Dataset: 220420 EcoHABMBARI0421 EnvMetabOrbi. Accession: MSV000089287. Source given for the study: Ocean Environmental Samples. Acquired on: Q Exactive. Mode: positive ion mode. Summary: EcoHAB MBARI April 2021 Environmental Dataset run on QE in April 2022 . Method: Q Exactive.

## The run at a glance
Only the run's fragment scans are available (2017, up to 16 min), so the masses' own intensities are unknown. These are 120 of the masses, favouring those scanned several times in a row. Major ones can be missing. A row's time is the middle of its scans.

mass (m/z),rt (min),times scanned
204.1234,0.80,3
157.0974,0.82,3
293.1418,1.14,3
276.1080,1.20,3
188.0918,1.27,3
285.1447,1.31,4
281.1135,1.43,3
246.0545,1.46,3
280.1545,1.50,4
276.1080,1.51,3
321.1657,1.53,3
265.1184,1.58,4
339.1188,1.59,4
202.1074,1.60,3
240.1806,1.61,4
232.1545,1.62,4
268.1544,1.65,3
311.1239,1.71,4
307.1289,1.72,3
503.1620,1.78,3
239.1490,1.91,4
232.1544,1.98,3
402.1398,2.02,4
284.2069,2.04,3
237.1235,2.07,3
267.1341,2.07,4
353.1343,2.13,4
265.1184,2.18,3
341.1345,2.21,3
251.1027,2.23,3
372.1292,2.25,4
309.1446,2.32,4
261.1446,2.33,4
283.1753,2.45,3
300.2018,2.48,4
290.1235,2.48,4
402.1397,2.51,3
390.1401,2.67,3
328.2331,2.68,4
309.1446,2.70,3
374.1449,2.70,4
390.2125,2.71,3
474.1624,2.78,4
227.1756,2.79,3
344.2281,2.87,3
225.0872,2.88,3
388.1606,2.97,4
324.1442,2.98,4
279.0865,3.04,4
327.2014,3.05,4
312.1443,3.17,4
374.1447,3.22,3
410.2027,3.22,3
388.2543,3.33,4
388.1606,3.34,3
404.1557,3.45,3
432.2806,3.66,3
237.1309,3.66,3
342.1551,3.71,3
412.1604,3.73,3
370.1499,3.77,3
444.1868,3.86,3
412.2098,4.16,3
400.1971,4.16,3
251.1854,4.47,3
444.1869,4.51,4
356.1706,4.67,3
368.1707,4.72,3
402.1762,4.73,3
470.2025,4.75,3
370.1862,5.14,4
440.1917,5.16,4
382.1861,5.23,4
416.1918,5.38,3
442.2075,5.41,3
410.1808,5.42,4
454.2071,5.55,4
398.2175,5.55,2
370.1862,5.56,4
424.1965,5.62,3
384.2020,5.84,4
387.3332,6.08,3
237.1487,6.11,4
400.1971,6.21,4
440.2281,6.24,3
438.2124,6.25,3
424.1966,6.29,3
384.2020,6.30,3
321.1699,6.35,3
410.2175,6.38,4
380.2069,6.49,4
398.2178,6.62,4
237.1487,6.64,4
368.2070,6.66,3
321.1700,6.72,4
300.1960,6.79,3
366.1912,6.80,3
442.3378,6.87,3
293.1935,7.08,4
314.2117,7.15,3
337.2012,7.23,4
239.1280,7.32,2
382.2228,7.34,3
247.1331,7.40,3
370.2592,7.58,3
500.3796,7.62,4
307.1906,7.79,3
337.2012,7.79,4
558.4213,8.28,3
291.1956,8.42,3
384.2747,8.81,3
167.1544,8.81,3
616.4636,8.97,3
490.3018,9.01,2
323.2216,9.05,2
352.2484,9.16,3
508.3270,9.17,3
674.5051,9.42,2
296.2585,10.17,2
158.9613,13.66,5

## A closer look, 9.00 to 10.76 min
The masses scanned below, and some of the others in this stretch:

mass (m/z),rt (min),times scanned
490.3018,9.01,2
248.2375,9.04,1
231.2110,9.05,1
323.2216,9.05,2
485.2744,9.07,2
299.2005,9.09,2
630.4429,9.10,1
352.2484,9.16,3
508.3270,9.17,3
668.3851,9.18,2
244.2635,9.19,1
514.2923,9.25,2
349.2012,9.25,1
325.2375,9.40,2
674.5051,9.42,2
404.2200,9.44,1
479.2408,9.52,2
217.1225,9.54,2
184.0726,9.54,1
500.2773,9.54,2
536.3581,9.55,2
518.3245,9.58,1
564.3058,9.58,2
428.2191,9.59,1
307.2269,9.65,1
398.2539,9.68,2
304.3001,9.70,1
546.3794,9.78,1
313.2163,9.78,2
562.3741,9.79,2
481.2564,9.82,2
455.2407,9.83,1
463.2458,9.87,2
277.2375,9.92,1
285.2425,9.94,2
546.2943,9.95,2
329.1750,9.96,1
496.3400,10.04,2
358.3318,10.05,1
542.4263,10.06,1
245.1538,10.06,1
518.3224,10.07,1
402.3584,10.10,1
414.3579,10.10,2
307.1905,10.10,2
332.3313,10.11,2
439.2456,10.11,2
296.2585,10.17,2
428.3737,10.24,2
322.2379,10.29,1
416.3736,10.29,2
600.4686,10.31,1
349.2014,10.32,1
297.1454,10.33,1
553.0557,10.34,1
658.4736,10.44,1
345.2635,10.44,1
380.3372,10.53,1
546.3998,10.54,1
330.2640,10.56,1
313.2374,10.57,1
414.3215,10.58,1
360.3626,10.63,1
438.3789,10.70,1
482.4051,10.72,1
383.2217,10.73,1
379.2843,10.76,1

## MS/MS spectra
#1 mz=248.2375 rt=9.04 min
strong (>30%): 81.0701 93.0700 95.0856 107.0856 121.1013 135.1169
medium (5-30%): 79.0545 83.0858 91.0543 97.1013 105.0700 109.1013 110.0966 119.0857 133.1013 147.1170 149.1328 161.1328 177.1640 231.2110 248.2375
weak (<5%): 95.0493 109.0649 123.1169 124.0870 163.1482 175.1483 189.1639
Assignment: Ion formula C17H30N+; adduct and structure open.

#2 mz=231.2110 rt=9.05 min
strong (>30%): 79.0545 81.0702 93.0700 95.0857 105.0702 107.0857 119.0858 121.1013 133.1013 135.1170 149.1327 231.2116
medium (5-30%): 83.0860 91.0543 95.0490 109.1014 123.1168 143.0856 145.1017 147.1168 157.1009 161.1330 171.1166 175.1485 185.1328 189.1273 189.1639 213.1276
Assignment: Ion formula C17H27+; adduct and structure open.
Structure candidates for C17H28O [M+H-H2O]+, most likely first:
- OC1(C2CCC3CCCCC3C2)C2CCCCC21: 0.11
- 8-(cyclohepten-1-yl)spiro[4.5]decan-8-ol, OC1(C2=CCCCCC2)CCC2(CCCC2)CC1: 0.05
- di(cycloocten-1-yl)methanol, OC(C1=CCCCCCC1)C1=CCCCCCC1: 0.04
- other: 0.80

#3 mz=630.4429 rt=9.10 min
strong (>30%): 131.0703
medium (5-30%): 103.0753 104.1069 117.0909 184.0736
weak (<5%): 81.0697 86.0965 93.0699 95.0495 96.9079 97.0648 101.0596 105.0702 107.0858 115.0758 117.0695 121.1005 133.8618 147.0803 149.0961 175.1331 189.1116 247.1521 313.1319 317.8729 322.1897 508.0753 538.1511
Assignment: C30H64NO12+; most likely C30H60O12 as [M+NH4]+. No structure assigned.
Structure candidates for C30H60O12 [M+NH4]+, most likely first:
- CC(O)COC(C)COC(C)COC(C)COC(C)COC(C)COC(C)COC(C)COC(C)COC(C)C(=O)O (in silico): 0.09
- CC(O)COC(C)COC(C)COC(C)COC(C)COC(C)COC(C)COC(C)COC(C)COCCC(=O)O: 0.06
- other: 0.85

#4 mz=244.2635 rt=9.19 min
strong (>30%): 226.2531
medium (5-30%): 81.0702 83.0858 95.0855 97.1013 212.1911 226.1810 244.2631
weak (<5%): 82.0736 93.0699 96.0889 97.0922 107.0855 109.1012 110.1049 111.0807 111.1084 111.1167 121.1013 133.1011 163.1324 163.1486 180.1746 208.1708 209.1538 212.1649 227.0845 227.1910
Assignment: C15H34NO+; most likely C15H33NO as [M+H]+. No structure assigned.

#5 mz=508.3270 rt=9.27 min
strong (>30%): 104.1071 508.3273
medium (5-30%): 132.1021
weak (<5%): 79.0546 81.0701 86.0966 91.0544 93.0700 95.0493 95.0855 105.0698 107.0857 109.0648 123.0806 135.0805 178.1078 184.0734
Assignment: Ion formula C28H46NO7+; adduct and structure open.

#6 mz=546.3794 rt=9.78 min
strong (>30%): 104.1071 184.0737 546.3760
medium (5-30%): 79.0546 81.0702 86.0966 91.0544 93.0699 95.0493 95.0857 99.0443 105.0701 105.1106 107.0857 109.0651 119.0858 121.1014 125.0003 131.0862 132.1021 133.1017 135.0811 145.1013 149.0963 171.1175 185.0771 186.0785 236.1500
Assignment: Lipid: LDGTS 22:6 (C32H51NO6, [M+H]+).

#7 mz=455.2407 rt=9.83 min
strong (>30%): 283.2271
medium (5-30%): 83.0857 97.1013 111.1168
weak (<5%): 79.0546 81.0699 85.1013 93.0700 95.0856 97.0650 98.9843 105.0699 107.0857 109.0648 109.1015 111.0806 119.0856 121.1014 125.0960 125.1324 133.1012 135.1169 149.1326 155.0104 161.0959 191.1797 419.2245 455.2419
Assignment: [M+H]+ of LPG 14:1, C20H39O9P.

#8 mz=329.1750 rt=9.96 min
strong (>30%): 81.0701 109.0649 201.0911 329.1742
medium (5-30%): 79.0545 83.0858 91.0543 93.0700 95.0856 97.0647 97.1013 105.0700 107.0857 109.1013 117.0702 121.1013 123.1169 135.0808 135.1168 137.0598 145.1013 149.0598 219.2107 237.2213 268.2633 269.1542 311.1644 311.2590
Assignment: Ion formula C20H25O4+; adduct and structure open.

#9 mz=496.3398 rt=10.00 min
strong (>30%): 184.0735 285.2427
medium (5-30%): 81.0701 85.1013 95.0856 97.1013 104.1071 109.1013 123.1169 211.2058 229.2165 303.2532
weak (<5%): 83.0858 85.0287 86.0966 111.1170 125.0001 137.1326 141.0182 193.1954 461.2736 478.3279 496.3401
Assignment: Level 3: LPC 16:0 | C24H50NO7P | [M+H]+.

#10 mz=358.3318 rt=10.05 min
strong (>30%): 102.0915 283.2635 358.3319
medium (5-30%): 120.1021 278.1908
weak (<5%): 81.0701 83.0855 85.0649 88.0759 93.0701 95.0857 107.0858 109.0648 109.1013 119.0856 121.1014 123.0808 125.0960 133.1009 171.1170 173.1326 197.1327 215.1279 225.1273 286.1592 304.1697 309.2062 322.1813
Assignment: Ion formula C21H44NO3+; adduct and structure open.

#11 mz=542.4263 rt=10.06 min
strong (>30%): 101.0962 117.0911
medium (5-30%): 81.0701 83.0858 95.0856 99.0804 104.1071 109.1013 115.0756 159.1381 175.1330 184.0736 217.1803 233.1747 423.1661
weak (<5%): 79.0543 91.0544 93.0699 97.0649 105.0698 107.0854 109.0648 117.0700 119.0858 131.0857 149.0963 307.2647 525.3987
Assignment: C27H60NO9+; most likely C27H56O9 as [M+NH4]+. No structure assigned. Likely class: Organooxygen compounds.
Structure candidates for C27H56O9 [M+NH4]+, most likely first:
- CCCOC(C)COC(C)COC(C)COC(C)COC(C)COC(C)COC(C)COC(C)CO: 0.17
- CC(O)COC(C)COC(C)COC(C)COC(C)COC(C)COC(C)COC(C)COC(C)C (in silico): 0.10
- other: 0.73

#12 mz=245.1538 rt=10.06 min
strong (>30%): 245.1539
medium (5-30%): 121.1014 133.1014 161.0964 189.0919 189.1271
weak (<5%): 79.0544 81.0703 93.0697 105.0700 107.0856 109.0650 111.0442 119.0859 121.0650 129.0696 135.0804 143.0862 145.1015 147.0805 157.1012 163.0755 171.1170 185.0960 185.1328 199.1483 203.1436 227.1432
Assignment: Ion formula C16H21O2+; adduct and structure open. Possibly formed in the source.

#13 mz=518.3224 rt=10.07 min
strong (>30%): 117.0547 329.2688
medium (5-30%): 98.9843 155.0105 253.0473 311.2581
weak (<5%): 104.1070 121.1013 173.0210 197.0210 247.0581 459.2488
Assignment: Elutes with scan 9, and together they fit one molecule, C24H50NO7P, as [M+H]+ there and [M+Na]+ here. Probably LPC 16:0, C24H50NO7P, as [M+Na]+. This ion alone may not settle the call.

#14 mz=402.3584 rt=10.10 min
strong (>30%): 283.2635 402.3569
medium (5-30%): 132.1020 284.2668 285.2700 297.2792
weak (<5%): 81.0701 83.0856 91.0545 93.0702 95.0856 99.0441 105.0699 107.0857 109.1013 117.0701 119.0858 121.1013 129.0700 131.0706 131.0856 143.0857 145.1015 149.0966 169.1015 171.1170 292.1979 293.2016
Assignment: Ion formula probably C23H48NO4+. This ion alone may not settle the call.

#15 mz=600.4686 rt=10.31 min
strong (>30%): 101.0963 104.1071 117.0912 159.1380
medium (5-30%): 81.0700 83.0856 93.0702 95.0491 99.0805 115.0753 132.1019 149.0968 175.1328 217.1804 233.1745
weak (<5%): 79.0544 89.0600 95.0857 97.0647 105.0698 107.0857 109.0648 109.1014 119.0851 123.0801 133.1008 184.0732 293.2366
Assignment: Ion formula C30H66NO10+; adduct and structure open. Likely class: Organooxygen compounds.

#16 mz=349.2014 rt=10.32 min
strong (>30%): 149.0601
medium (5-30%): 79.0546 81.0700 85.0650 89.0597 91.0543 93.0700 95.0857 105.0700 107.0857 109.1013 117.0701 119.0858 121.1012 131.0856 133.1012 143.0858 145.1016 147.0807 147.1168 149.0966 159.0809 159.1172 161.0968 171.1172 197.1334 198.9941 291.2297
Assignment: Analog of 3-HYDROXY-4-(SUCCIN-2-YL)-CARYOLANE delta-LACTONE (CC12CCC3C(CC3(C)C)C3(C1)OC(=O)CC(C(=O)O)C3CC2); mass difference +27.9949, +CO. Formula C20H28O5, [M+H]+. Treat the relationship as a lead only.

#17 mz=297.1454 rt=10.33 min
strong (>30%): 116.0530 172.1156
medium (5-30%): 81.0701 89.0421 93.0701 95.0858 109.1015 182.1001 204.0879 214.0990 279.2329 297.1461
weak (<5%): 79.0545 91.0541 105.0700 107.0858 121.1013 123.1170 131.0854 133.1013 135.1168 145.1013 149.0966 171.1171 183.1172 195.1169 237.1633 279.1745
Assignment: By mass alone: 109.1015 C8H13+, 95.0858 C7H11+, 93.0701 C7H9+, 81.0701 C6H9+. Ranked ion formulas (unconfirmed): C15H25N2S2+, score 0.53. Top candidate: [M+H]+ of C15H24N2S2. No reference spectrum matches.

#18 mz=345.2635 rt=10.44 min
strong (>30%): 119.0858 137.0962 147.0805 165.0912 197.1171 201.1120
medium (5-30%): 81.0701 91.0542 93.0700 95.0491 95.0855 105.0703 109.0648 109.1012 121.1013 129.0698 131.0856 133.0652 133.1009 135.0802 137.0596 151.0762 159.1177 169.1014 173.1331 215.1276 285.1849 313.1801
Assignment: C19H37O5+; most likely C19H36O5 as [M+H]+. No structure assigned.

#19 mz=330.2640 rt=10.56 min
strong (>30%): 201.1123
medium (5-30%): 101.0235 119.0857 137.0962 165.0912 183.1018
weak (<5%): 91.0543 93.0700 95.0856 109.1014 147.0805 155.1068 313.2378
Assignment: Ion formula C18H36NO4+; adduct and structure open.

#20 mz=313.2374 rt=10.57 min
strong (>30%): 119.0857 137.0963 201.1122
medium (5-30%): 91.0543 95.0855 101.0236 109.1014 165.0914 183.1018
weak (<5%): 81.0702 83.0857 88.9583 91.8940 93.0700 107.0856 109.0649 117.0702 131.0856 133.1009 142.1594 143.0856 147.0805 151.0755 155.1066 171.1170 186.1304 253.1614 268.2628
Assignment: C18H33O4+; most likely C18H32O4 as [M+H]+. No structure assigned.

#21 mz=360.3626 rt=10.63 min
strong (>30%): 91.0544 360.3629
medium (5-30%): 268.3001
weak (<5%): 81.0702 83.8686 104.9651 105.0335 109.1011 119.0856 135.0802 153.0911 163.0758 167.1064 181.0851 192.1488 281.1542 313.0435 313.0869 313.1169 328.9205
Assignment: [M]+ of C25H46N: Cetalkonium, CCCCCCCCCCCCCCCC[N+](C)(C)Cc1ccccc1, or an isomer much like it. Likely class: Benzene and substituted derivatives.

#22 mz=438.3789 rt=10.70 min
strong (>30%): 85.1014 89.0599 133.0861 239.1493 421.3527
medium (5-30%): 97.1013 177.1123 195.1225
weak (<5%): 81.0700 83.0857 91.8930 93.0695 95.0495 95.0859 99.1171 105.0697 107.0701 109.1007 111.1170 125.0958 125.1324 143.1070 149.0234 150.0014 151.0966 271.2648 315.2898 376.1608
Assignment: C23H52NO6+; most likely C23H48O6 as [M+NH4]+. No structure assigned. Likely class: Organooxygen compounds.

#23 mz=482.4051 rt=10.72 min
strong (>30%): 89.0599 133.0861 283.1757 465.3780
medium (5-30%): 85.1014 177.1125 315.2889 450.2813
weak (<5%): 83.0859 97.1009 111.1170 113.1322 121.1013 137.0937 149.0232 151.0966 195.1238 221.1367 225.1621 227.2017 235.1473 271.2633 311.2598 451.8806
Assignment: C25H56NO7+; most likely C25H52O7 as [M+NH4]+. No structure assigned.

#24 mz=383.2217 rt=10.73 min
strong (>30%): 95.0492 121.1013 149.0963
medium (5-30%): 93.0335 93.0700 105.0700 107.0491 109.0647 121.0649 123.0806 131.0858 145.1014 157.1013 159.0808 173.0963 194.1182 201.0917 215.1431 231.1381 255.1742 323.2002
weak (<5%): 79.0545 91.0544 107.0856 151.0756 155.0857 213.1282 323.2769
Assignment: Ion formula C24H31O4+; adduct and structure open.

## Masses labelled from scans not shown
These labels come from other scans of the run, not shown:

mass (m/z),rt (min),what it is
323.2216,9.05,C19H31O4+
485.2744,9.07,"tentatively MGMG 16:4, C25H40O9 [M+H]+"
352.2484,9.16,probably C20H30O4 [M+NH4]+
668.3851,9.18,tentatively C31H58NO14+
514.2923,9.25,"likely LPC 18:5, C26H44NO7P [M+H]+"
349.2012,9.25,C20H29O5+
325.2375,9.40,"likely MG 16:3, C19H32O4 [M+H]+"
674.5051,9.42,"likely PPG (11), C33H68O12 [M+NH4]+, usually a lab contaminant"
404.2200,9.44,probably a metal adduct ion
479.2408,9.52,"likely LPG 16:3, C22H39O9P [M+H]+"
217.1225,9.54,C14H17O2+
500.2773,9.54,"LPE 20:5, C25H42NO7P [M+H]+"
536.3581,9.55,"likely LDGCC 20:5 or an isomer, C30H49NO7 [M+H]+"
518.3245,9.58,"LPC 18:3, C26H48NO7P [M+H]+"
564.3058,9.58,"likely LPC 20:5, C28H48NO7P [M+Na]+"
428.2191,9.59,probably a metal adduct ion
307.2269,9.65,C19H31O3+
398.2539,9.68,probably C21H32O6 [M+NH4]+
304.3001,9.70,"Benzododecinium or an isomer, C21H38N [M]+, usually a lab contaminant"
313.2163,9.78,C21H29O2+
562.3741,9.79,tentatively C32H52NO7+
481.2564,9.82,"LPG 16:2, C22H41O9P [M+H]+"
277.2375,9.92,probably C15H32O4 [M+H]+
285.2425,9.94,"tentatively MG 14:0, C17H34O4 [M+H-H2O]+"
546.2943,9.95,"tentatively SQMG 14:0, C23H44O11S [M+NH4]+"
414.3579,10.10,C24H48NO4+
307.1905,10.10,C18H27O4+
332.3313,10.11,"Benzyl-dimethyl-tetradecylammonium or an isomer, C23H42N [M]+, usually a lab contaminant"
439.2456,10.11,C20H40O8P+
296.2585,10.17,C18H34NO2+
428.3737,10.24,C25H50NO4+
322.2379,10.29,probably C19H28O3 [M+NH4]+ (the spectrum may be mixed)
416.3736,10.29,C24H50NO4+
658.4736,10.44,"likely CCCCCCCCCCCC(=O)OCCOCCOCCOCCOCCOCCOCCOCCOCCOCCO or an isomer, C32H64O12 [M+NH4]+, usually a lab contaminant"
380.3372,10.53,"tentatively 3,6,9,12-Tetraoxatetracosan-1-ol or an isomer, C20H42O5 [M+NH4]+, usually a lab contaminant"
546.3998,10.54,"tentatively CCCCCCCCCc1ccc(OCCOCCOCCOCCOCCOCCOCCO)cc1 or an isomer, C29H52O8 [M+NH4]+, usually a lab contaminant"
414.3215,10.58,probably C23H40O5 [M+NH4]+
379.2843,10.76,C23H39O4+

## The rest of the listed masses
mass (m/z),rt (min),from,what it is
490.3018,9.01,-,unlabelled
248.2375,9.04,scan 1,C17H30N+
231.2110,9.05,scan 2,C17H27+
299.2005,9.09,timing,probably [M+H-2H2O]+ of the molecule that gives 352.2484 (C20H30O4)
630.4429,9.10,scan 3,probably C30H60O12 [M+NH4]+
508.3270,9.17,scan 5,C28H46NO7+
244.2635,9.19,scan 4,probably C15H33NO [M+H]+
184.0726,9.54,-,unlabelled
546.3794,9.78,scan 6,"LDGTS 22:6, C32H51NO6 [M+H]+"
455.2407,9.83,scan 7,"LPG 14:1, C20H39O9P [M+H]+"
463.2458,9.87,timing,probably [M+H-H2O]+ of the molecule that gives 481.2564 (LPG 16:2)
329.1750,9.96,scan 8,C20H25O4+
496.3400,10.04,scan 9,"LPC 16:0, C24H50NO7P [M+H]+"
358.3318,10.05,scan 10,C21H44NO3+
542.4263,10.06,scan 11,probably C27H56O9 [M+NH4]+
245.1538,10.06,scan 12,C16H21O2+
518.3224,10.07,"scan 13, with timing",probably [M+Na]+ of the molecule that gives 496.3400 (LPC 16:0)
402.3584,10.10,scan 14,tentatively C23H48NO4+
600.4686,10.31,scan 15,C30H66NO10+
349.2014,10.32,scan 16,probably C20H28O5 [M+H]+
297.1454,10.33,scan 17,unlabelled
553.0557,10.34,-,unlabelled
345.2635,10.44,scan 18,probably C19H36O5 [M+H]+
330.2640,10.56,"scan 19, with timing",probably [M+NH4]+ of the molecule that gives 313.2374 (C18H32O4)
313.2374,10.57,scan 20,probably C18H32O4 [M+H]+
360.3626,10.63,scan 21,"Cetalkonium or an isomer, C25H46N [M]+, usually a lab contaminant"
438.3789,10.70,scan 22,probably C23H48O6 [M+NH4]+
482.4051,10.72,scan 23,probably C25H52O7 [M+NH4]+
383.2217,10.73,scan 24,C24H31O4+

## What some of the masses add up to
- At 9.16 min, 2 masses probably come from one molecule, C20H30O4: 352.2484 [M+NH4]+ and 299.2005 [M+H-2H2O]+.
- At 9.82 min, 2 masses probably come from one molecule, LPG 16:2 (C22H41O9P): 481.2564 [M+H]+ and 463.2458 [M+H-H2O]+.
- At 10.04 min, 2 masses probably come from one molecule, LPC 16:0 (C24H50NO7P): 496.3400 [M+H]+ and 518.3224 [M+Na]+.
- At 10.57 min, 2 masses probably come from one molecule, C18H32O4: 313.2374 [M+H]+ and 330.2640 [M+NH4]+.